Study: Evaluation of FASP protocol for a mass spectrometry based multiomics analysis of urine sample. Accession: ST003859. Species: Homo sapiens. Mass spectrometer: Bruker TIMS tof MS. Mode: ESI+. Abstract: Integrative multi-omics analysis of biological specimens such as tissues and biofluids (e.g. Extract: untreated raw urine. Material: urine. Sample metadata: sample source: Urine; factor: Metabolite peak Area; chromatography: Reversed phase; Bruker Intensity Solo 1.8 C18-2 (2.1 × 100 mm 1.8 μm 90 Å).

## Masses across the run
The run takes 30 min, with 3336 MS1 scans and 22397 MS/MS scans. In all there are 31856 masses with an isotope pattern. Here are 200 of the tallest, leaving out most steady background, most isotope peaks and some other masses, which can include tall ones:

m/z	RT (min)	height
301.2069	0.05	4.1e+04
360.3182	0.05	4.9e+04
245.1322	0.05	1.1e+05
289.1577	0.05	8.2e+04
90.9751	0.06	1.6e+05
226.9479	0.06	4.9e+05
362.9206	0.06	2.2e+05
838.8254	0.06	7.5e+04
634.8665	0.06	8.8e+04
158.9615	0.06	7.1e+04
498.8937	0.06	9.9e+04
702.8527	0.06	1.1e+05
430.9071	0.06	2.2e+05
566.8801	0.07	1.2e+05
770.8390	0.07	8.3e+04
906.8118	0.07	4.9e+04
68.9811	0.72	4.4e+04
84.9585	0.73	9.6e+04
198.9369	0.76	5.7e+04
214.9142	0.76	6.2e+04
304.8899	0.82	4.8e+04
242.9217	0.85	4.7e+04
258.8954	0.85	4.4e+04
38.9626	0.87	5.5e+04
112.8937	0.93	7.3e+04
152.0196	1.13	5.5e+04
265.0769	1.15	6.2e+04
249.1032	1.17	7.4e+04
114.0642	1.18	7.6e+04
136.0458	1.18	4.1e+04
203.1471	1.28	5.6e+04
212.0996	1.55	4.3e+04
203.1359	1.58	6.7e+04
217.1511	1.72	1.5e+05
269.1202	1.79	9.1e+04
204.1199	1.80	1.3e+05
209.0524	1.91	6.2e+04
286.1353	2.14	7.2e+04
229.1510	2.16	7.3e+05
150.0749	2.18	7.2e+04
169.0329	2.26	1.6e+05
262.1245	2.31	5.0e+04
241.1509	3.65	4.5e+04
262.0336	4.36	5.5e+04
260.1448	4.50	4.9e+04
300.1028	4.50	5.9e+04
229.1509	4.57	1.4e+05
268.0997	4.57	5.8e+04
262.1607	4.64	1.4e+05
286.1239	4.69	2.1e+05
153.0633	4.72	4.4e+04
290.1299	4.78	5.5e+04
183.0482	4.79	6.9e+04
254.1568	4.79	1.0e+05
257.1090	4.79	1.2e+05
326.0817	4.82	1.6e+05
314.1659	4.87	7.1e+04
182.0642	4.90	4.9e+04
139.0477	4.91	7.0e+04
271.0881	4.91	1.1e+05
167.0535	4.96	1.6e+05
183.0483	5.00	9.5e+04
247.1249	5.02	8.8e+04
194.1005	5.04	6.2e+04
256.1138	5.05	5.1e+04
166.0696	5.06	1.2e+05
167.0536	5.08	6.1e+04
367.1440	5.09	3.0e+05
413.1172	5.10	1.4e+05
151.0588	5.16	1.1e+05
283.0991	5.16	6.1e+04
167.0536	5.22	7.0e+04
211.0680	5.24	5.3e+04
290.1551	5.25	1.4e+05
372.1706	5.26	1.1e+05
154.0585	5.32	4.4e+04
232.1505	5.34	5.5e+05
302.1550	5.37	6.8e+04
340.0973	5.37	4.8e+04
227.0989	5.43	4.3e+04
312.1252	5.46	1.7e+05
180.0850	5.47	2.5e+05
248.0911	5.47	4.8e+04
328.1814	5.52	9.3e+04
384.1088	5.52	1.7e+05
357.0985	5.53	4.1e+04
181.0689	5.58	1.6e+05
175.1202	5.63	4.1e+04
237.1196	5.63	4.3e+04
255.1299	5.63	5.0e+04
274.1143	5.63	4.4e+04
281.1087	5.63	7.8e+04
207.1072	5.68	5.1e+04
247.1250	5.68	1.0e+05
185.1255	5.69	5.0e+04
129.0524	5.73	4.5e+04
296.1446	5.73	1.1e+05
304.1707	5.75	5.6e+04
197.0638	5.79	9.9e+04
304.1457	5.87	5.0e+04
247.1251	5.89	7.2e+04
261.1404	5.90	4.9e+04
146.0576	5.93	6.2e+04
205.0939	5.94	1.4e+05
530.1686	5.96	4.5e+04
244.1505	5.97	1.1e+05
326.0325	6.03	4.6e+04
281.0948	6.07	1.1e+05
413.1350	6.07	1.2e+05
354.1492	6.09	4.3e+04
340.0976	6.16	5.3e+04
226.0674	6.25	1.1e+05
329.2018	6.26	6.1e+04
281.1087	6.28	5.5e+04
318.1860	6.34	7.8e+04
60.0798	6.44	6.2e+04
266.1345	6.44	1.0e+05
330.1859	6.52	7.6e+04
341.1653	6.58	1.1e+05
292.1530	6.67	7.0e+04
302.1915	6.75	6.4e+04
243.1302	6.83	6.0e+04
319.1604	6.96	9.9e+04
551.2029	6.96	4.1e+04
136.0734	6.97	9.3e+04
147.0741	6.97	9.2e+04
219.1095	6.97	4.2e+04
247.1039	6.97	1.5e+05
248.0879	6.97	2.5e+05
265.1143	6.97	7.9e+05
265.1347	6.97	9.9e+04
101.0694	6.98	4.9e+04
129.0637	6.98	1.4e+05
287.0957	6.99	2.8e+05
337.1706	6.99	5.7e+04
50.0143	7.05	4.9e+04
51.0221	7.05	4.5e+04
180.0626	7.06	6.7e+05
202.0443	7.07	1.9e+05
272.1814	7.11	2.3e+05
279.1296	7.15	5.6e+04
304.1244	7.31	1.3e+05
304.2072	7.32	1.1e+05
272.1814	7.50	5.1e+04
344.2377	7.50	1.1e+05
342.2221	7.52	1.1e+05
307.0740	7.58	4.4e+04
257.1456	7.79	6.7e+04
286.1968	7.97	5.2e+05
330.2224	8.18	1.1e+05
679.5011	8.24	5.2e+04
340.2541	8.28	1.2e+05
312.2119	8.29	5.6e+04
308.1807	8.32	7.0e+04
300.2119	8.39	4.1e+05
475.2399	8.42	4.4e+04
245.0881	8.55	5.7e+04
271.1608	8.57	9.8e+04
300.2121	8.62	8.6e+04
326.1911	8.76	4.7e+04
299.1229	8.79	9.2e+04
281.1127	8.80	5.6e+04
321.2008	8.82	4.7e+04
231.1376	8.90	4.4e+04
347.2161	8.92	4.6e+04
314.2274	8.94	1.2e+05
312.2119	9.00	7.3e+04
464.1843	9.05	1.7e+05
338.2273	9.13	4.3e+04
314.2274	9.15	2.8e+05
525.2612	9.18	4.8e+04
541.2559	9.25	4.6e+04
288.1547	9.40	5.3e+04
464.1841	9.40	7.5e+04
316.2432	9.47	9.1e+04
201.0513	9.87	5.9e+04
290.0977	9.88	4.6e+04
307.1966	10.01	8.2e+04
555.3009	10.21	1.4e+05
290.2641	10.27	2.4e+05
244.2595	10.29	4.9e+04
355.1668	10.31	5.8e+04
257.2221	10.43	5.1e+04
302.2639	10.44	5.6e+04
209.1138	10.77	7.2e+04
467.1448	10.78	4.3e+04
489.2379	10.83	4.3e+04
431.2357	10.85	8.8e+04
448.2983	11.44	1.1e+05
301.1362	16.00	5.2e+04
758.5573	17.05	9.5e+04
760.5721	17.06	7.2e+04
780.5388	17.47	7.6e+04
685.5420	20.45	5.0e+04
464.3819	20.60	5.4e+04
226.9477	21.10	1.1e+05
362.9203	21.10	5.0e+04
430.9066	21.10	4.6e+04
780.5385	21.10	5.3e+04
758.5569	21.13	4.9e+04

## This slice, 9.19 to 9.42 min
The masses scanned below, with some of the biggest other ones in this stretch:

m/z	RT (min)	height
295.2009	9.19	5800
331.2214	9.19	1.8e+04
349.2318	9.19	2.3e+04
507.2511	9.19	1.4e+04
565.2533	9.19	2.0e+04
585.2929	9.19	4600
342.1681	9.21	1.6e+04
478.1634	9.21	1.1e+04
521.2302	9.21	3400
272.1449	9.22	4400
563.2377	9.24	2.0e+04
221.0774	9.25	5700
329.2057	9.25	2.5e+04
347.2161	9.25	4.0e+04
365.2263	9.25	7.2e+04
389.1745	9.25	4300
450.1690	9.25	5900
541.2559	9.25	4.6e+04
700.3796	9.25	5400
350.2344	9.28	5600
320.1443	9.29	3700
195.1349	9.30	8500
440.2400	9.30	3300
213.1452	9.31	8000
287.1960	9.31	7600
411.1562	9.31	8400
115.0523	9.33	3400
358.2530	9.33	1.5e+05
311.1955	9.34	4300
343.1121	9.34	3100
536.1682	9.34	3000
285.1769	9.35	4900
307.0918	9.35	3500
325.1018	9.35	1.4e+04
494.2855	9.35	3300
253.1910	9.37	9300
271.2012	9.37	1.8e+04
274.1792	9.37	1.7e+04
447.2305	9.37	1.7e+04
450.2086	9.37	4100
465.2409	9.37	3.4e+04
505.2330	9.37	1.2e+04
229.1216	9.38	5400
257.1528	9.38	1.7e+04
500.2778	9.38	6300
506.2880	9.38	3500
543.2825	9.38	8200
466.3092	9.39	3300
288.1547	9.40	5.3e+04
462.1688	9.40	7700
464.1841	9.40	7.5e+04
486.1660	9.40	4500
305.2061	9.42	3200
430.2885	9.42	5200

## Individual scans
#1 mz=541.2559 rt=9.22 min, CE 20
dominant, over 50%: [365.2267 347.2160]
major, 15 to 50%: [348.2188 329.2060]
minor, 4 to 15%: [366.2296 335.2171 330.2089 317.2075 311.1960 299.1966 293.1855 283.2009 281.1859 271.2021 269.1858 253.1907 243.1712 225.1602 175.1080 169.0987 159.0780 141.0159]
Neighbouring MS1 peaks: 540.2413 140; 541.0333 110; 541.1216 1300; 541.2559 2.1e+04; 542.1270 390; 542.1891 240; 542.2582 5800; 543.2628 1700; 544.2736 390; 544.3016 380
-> Ion C27H41O11+, likely [M+H]+ of C27H40O11; structure open.
Peak assignments:
  141.0159: C6H5O4+
  159.0780: C11H11O+
  169.0987: C13H13+
  225.1602: C17H21+
  243.1712: C17H23O+
  269.1858: C19H25O+
  271.2021: C19H27O+
  281.1859: C20H25O+
  283.2009: C20H27O+
  293.1855: C21H25O+
  299.1966: C20H27O2+
  311.1960: C21H27O2+
  317.2075: C20H29O3+
  329.2060: C21H29O3+
  335.2171: C20H31O4+
  347.2160: C21H31O4+
  365.2267: C21H33O5+
Ranked candidates for C27H40O11 [M+H]+:
  CC12CCC(OC3OC(C(=O)O)C(O)C(O)C3O)CC1CCC1C2C(=O)CC2(C)C1CCC2(O)C(=O)CO, p=0.39
  CC12CCC(O)CC1CCC1C2C(=O)CC2(C)C1CCC2(O)C(=O)COC1OC(C(=O)O)C(O)C(O)C1O, p=0.25
  something else, p=0.36

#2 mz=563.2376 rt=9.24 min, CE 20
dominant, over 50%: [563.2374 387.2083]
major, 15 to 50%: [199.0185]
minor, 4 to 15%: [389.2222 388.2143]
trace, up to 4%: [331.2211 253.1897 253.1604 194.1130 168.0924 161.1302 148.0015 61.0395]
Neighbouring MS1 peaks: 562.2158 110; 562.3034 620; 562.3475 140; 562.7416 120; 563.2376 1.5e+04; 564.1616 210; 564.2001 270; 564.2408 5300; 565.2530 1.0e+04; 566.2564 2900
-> Comes out with scan 1, and the two masses fit one molecule, C27H40O11, as [M+H]+ there and [M+Na]+ here. That would make the ion C27H40NaO11+.
Peak assignments:
  253.1604: C11H25O6+
  387.2083: C21H32NaO5+
  563.2374: C27H40NaO11+ precursor

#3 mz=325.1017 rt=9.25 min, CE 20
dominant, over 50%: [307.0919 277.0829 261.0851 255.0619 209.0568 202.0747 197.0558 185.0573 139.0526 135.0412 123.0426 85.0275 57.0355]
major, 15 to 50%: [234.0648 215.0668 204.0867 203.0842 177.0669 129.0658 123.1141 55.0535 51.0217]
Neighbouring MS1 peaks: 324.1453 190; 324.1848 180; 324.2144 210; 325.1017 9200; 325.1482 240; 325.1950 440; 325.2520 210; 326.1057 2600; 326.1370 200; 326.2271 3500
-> Composition C19H17O5+; not identified further. A better scan would help confirm this.
Peak assignments:
  51.0217: C4H3+
  55.0535: C4H7+
  85.0275: C4H5O2+
  123.0426: C7H7O2+
  139.0526: C11H7+
  177.0669: C14H9+
  185.0573: C12H9O2+
  203.0842: C16H11+
  209.0568: C14H9O2+
  215.0668: C13H11O3+
  255.0619: C15H11O4+
  277.0829: C18H13O3+
  307.0919: C19H15O4+

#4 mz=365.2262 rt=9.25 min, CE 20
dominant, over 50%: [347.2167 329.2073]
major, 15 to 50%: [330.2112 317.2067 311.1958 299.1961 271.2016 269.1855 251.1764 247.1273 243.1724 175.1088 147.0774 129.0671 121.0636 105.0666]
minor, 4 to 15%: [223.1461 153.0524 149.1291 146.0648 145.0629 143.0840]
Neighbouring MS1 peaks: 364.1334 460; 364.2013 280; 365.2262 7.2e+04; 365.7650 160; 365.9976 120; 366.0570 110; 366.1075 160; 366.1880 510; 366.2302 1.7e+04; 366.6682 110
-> Comes out with scan 1, which has this ion among its fragments, so it may be a piece broken off in the ion source. Going by this scan only: Best ion formula, uncertain: C21H33O5+. Another ion of the same compound would help confirm this.
Peak assignments:
  121.0636: C8H9O+
  143.0840: C11H11+
  145.0629: C10H9O+
  153.0524: C8H9O3+
  175.1088: C12H15O+
  243.1724: C17H23O+
  251.1764: C19H23+
  269.1855: C19H25O+
  271.2016: C19H27O+
  299.1961: C20H27O2+
  311.1958: C21H27O2+
  317.2067: C20H29O3+
  329.2073: C21H29O3+
  347.2167: C21H31O4+

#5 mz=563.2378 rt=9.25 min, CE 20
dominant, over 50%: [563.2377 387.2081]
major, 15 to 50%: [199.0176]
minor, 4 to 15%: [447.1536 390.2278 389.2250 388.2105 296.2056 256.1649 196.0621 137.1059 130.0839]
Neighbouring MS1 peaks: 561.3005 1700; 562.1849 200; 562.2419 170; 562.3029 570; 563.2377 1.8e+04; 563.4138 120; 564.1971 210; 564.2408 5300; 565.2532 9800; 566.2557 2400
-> Appears at about the same time as scan 1, and the two masses fit one molecule, C27H40O11, as [M+H]+ there and [M+Na]+ here. The ion is then C27H40NaO11+.
Peak assignments:
  387.2081: C21H32NaO5+
  389.2250: C21H34NaO5+
  563.2377: C27H40NaO11+ precursor

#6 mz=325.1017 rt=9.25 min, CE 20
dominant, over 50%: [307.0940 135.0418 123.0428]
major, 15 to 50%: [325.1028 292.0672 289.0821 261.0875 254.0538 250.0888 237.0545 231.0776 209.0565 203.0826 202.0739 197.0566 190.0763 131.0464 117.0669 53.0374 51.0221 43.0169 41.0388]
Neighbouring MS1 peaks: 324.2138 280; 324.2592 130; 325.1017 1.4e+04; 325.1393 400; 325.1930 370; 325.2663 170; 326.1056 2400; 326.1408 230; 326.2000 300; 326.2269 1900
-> Composition C19H17O5+; not identified further. A better scan would help confirm this.
Peak assignments:
  41.0388: C3H5+
  43.0169: C2H3O+
  51.0221: C4H3+
  53.0374: C4H5+
  123.0428: C7H7O2+
  135.0418: C8H7O2+
  197.0566: C13H9O2+
  203.0826: C16H11+
  209.0565: C14H9O2+
  231.0776: C17H11O+
  237.0545: C15H9O3+
  261.0875: C18H13O2+
  289.0821: C19H13O3+
  307.0940: C19H15O4+
  325.1028: C19H17O5+ precursor

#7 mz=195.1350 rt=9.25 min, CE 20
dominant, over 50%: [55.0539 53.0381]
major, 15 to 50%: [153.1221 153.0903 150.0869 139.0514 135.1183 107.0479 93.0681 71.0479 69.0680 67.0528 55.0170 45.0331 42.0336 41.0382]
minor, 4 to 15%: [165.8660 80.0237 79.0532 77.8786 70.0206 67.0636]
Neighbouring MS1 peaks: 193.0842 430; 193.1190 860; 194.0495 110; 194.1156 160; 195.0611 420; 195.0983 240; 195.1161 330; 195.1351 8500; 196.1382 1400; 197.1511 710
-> Best ion formula, uncertain: C12H19O2+.
Peak assignments:
  41.0382: C3H5+
  45.0331: C2H5O+
  53.0381: C4H5+
  55.0170: C3H3O+
  55.0539: C4H7+
  67.0528: C5H7+
  69.0680: C5H9+
  71.0479: C4H7O+
  79.0532: C6H7+
  93.0681: C7H9+
  107.0479: C7H7O+
  153.0903: C9H13O2+
Ranked candidates for C12H22O4 [M+H-2H2O]+:
  Dodecanedioic acid, O=C(O)CCCCCCCCCCC(=O)O, p=0.26
  something else, p=0.74

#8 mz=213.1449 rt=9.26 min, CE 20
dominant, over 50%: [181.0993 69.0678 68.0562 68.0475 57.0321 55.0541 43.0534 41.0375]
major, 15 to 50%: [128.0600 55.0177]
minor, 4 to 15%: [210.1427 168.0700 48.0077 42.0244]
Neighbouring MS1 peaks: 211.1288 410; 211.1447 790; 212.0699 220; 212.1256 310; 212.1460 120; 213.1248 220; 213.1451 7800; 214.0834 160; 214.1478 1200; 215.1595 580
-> Composition C12H21O3+; not identified further. A better scan would help confirm this.
Peak assignments:
  41.0375: C3H5+
  43.0534: C3H7+
  55.0177: C3H3O+
  55.0541: C4H7+
  57.0321: C3H5O+
  69.0678: C5H9+
Ranked candidates for C12H22O4 [M+H-H2O]+:
  2-[5-(3-hydroxypentan-2-yl)oxolan-2-yl]propanoic acid, CCC(O)C(C)C1CCC(C(C)C(=O)O)O1, p=0.29
  something else, p=0.71

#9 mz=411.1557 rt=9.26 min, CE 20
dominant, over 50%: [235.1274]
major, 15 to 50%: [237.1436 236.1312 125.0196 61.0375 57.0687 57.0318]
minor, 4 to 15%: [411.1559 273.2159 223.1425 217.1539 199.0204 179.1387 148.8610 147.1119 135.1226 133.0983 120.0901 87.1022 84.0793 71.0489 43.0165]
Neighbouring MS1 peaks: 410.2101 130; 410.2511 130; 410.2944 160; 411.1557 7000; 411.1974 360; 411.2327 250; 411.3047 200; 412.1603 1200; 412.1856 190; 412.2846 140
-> Mass differences fit C6H8O6 to 235.1274. Small ions: 84.0793 C5H10N+, 57.0687 C4H9+, 57.0318 C3H5O+, 43.0165 C2H3O+. No formula scored well. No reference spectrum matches.

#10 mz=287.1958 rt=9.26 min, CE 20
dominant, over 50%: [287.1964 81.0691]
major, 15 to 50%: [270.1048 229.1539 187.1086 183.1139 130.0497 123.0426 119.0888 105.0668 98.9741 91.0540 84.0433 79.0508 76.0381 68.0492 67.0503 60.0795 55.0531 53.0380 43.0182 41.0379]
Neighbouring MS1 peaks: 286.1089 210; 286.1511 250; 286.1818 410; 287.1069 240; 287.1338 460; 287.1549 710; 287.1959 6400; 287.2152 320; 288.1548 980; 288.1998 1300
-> Best ion formula, uncertain: C19H27O2+. A better scan would help confirm this.

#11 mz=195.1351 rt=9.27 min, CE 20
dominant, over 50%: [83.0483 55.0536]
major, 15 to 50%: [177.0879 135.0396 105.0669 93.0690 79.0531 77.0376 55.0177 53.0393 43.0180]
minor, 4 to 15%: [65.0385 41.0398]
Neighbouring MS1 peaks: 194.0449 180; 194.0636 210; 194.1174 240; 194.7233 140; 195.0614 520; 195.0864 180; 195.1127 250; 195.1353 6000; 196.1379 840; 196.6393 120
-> Best ion formula, uncertain: C12H19O2+.
Peak assignments:
  41.0398: C3H5+
  43.0180: C2H3O+
  53.0393: C4H5+
  55.0177: C3H3O+
  55.0536: C4H7+
  65.0385: C5H5+
  77.0376: C6H5+
  79.0531: C6H7+
  83.0483: C5H7O+
  93.0690: C7H9+

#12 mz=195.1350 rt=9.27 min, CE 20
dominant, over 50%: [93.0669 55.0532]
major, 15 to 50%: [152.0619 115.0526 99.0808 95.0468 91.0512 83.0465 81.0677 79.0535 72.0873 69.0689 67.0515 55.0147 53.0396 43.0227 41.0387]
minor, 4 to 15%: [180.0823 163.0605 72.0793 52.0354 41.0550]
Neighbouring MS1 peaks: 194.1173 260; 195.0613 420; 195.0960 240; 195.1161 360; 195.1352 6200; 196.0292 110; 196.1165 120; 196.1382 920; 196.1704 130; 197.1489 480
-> Best ion formula, uncertain: C12H19O2+.
Peak assignments:
  41.0387: C3H5+
  53.0396: C4H5+
  55.0532: C4H7+
  69.0689: C5H9+
  79.0535: C6H7+
  81.0677: C6H9+
  95.0468: C6H7O+
  99.0808: C6H11O+
  115.0526: C9H7+

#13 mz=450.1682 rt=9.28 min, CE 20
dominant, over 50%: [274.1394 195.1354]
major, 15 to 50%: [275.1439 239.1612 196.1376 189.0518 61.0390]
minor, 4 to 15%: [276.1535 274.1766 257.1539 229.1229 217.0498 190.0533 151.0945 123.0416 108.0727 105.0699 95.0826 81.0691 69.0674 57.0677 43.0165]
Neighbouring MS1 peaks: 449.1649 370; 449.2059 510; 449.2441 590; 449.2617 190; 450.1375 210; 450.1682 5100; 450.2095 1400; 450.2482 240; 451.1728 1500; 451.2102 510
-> Mass differences fit C6H8O6 to 274.1394. Small ions: 57.0677 C4H9+, 43.0165 C2H3O+. No formula scored well. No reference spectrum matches.

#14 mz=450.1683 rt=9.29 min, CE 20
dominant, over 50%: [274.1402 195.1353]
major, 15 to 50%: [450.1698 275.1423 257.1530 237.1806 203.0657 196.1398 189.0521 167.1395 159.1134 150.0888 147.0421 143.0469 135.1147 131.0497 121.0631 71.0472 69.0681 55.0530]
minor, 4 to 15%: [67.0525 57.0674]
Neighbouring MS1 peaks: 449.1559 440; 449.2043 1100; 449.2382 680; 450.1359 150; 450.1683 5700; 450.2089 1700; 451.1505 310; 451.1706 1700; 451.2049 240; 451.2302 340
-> Mass differences fit C6H8O6 to 274.1402. Small ions: 69.0681 C5H9+, 55.0530 C4H7+. No formula scored well. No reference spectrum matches.

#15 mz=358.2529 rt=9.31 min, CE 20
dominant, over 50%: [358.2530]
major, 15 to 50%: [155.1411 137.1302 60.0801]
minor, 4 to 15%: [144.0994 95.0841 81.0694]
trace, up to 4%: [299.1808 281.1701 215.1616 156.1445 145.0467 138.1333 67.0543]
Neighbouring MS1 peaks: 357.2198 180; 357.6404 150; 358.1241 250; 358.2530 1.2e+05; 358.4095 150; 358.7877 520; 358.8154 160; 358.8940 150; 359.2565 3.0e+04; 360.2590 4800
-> Tentatively the lipid CAR 12:1;O (C19H35NO5, [M+H]+).
Peak assignments:
  60.0801: C3H10N+
  67.0543: C5H7+
  81.0694: C6H9+
  95.0841: C7H11+
  137.1302: C10H17+
  144.0994: C7H14NO2+
  155.1411: C10H19O+
  215.1616: C12H23O3+
  281.1701: C16H25O4+
  299.1808: C16H27O5+
  358.2530: C19H36NO5+ precursor

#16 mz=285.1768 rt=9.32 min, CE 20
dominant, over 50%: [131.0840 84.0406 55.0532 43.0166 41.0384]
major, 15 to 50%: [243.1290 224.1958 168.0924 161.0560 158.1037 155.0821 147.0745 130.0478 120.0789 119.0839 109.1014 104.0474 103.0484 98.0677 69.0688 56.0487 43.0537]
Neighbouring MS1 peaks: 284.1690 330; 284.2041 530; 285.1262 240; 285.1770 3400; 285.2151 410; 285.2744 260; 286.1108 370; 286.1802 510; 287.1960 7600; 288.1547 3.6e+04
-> Composition C14H25N2O4+; not identified further. A better scan would help confirm this.
Peak assignments:
  41.0384: C3H5+
  43.0166: C2H3O+
  43.0537: C3H7+
  55.0532: C4H7+
  56.0487: C3H6N+
  69.0688: C5H9+
  103.0484: C3H7N2O2+
  104.0474: C7H6N+
  109.1014: C8H13+
  119.0839: C9H11+
  120.0789: C8H10N+
  130.0478: C5H8NO3+
  131.0840: C10H11+
  147.0745: C5H11N2O3+
  155.0821: C7H11N2O2+
  161.0560: C5H9N2O4+

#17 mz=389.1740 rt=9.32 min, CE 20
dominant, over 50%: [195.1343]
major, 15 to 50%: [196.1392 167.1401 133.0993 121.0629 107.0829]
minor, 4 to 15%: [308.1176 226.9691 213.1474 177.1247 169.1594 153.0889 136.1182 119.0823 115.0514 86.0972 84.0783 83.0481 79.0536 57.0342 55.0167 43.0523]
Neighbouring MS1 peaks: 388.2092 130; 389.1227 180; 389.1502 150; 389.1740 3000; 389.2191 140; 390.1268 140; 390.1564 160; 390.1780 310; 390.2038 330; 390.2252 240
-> Small ions: 86.0972 C5H12N+, 57.0342 C3H5O+, 55.0167 C3H3O+, 43.0523 C3H7+. No formula scored well. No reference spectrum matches.

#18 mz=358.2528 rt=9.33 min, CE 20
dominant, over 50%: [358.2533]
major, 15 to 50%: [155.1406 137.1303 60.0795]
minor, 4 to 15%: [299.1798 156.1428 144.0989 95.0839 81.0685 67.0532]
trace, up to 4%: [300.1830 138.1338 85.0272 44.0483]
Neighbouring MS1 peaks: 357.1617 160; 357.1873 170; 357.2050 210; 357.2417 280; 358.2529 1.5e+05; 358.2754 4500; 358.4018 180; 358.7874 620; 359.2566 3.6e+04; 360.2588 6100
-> Tentatively the lipid CAR 12:1;O (C19H35NO5, [M+H]+).
Peak assignments:
  44.0483: C2H6N+
  60.0795: C3H10N+
  67.0532: C5H7+
  81.0685: C6H9+
  85.0272: C4H5O2+
  95.0839: C7H11+
  137.1303: C10H17+
  155.1406: C10H19O+
  358.2533: C19H36NO5+ precursor

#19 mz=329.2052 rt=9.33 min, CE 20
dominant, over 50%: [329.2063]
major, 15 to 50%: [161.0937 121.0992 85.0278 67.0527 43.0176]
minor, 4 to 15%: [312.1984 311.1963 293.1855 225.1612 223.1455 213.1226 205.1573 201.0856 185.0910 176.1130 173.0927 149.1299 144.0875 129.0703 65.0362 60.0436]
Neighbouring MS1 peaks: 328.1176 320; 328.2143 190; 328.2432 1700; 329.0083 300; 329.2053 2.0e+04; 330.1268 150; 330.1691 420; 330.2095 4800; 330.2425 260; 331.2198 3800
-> Elutes with scan 1, whose fragments include this mass, so it may be a piece formed before the scan. Without that clue: Composition C21H29O3+; not identified further. A better scan would help confirm this.
Peak assignments:
  43.0176: C2H3O+
  67.0527: C5H7+
  85.0278: C4H5O2+
  121.0992: C9H13+
  129.0703: C10H9+
  149.1299: C11H17+
  161.0937: C11H13O+
  205.1573: C14H21O+
  223.1455: C17H19+
  225.1612: C17H21+
  293.1855: C21H25O+
  311.1963: C21H27O2+
  329.2063: C21H29O3+ precursor
Ranked candidates for C21H28O3 [M+H]+:
  CC12CCC(=O)C=C1CCC1C2CCC2(C)C1CCC21OCC1=O, p=0.12
  Nomegestrol, CC(=O)C1(O)CCC2C3C=C(C)C4=CC(=O)CCC4C3CCC21C, p=0.04
  CC(=O)C12OC1CC1C3CCC4=CC(=O)CCC4(C)C3CCC12C, p=0.03
  Segesterone, C=C1CC2C3CCC4=CC(=O)CCC4C3CCC2(C)C1(O)C(C)=O, p=0.03
  something else, p=0.78

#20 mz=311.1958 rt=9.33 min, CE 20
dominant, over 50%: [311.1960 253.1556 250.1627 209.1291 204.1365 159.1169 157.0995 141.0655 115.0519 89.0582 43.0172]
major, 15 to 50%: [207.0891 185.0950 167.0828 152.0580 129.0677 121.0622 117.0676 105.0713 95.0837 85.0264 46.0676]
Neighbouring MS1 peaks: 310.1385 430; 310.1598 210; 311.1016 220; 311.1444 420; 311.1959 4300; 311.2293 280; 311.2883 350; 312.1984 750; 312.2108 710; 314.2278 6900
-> Best ion formula, uncertain: C21H27O2+. A better scan would help confirm this.
Peak assignments:
  43.0172: C2H3O+
  85.0264: C4H5O2+
  95.0837: C7H11+
  115.0519: C9H7+
  117.0676: C9H9+
  129.0677: C10H9+
  157.0995: C12H13+
  159.1169: C12H15+
  167.0828: C13H11+
  185.0950: C13H13O+
  209.1291: C16H17+
  253.1556: C18H21O+
  311.1960: C21H27O2+ precursor

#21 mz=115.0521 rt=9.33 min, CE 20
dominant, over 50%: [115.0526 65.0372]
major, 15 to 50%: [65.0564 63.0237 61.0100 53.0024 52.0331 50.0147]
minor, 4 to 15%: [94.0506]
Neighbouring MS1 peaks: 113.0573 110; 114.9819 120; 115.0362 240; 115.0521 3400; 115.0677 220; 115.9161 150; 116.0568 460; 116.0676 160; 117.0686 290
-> Best ion formula, uncertain: C9H7+. May be an in-source fragment.
Peak assignments:
  63.0237: C5H3+
  65.0372: C5H5+
  115.0526: C9H7+ precursor

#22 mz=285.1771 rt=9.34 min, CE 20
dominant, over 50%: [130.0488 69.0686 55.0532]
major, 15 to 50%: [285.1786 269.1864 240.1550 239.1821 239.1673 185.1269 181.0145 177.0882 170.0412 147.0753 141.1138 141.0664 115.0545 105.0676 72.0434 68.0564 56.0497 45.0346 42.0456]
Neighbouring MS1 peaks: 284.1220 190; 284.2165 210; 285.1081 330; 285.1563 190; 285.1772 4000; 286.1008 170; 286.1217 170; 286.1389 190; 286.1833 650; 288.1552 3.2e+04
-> Ion C14H25N2O4+, likely [M+H]+ of C14H24N2O4; structure open. A better scan would help confirm this.
Peak assignments:
  45.0346: C2H5O+
  55.0532: C4H7+
  56.0497: C3H6N+
  69.0686: C5H9+
  72.0434: C3H6NO+
  105.0676: C8H9+
  115.0545: C9H7+
  130.0488: C5H8NO3+
  141.0664: C6H9N2O2+
  147.0753: C5H11N2O3+
  185.1269: C9H17N2O2+
  285.1786: C14H25N2O4+ precursor

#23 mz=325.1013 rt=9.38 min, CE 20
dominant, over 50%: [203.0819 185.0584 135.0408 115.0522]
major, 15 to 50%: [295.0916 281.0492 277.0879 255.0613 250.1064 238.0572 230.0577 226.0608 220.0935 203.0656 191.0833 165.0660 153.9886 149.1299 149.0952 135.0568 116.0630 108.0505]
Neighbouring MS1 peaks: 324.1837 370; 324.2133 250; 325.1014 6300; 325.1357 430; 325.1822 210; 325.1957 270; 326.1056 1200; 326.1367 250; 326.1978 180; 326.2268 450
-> Best ion formula, uncertain: C19H17O5+. A better scan would help confirm this. Some main peaks are unassigned, so the spectrum may be mixed.

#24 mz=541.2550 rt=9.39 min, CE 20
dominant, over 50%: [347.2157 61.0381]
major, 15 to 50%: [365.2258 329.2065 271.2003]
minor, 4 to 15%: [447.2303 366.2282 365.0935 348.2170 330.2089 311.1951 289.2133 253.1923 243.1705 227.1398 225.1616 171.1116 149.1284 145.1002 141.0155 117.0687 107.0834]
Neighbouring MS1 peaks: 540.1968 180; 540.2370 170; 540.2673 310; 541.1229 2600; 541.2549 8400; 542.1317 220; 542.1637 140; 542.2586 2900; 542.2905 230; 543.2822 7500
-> Best ion formula, uncertain: C27H41O11+. A better scan would help confirm this. Some main peaks are unassigned, so the spectrum may be mixed.

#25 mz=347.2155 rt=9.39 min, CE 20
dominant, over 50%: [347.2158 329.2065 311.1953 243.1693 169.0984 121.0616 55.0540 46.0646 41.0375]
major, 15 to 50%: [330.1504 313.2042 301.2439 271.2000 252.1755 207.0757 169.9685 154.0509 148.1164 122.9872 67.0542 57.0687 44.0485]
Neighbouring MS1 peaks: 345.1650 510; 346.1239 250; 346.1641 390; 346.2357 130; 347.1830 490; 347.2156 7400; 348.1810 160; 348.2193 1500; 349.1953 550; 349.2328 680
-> Appears at about the same time as scan 1, which has this ion among its fragments, so it may be a piece broken off in the ion source. Going by this scan only: Mass differences fit H2O to 329.2065, 2 H2O to 311.1953. Tentative formulas, best first: C16H31N2O6+, score 0.63. The first would be C16H30N2O6 as [M+H]+. Under C16H31N2O6+: peaks explained: 329.2065 C16H29N2O5+, 311.1953 C16H27N2O4+, 271.2000 C14H27N2O3+, 243.1693 C12H23N2O3+, 169.0984 C13H13+, 154.0509 C7H8NO3+, 121.0616 C3H9N2O3+, 67.0542 C5H7+, 57.0687 C4H9+, 55.0540 C4H7+, 46.0646 C2H8N+, 44.0485 C2H6N+, 41.0375 C3H5+. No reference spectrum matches.

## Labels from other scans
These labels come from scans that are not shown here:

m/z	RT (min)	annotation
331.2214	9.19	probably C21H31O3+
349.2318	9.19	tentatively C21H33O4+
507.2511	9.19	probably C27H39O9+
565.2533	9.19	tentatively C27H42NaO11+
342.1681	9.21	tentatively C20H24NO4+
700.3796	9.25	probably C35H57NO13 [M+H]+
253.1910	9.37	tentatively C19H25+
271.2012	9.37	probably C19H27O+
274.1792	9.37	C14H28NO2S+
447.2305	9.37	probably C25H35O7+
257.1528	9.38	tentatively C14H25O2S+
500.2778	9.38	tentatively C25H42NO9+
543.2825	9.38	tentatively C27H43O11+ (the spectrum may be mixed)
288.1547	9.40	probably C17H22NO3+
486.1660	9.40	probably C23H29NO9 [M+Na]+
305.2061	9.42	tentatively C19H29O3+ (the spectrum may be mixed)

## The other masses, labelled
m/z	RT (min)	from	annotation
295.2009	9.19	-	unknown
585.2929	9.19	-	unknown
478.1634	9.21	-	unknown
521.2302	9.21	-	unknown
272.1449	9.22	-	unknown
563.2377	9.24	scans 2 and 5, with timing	probably [M+Na]+ of the molecule that gives 541.2559 (C27H40O11)
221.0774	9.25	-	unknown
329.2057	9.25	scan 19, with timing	C21H29O3+, probably an in-source fragment of the molecule that gives 541.2559 (C27H40O11)
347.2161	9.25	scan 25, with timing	probably an in-source fragment of the molecule that gives 541.2559 (C27H40O11)
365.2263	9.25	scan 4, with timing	C21H33O5+, probably an in-source fragment of the molecule that gives 541.2559 (C27H40O11)
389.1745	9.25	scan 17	unknown
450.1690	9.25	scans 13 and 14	unknown
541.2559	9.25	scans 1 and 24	probably C27H40O11 [M+H]+
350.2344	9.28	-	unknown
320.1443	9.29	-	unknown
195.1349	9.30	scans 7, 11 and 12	tentatively C12H19O2+
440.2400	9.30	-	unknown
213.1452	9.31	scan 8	probably C12H21O3+
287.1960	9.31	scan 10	tentatively C19H27O2+
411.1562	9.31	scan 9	unknown
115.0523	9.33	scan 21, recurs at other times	tentatively C9H7+ (perhaps background, or a peak's tail)
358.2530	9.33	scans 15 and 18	tentatively CAR 12:1;O, C19H35NO5 [M+H]+
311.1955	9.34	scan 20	tentatively C21H27O2+
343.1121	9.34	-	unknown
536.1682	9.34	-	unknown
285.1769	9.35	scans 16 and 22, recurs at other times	probably C14H24N2O4 [M+H]+ (perhaps background, or a peak's tail)
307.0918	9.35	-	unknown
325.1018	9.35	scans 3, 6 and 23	probably C19H17O5+
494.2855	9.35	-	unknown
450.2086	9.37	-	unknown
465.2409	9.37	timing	probably [M+H-H2O]+ of the molecule that gives 500.2778 (tentatively C25H38O9)
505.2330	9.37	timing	probably [M+Na]+ of the molecule that gives 500.2778 (tentatively C25H38O9)
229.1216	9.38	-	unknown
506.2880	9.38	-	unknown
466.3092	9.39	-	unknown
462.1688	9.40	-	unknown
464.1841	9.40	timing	probably [M+H]+ of the molecule that gives 486.1660 (C23H29NO9)
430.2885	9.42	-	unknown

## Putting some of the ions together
- At 9.25 min, 5 masses probably come from one molecule, C27H40O11: 541.2559 [M+H]+, 563.2377 [M+Na]+, 329.2057 fragment, 347.2161 fragment and 365.2263 fragment.
- At 9.38 min, 3 masses probably come from one molecule, C25H38O9: 500.2778 [M+NH4]+, 505.2330 [M+Na]+ and 465.2409 [M+H-H2O]+.
- At 9.40 min, 2 masses probably come from one molecule, C23H29NO9: 486.1660 [M+Na]+ and 464.1841 [M+H]+.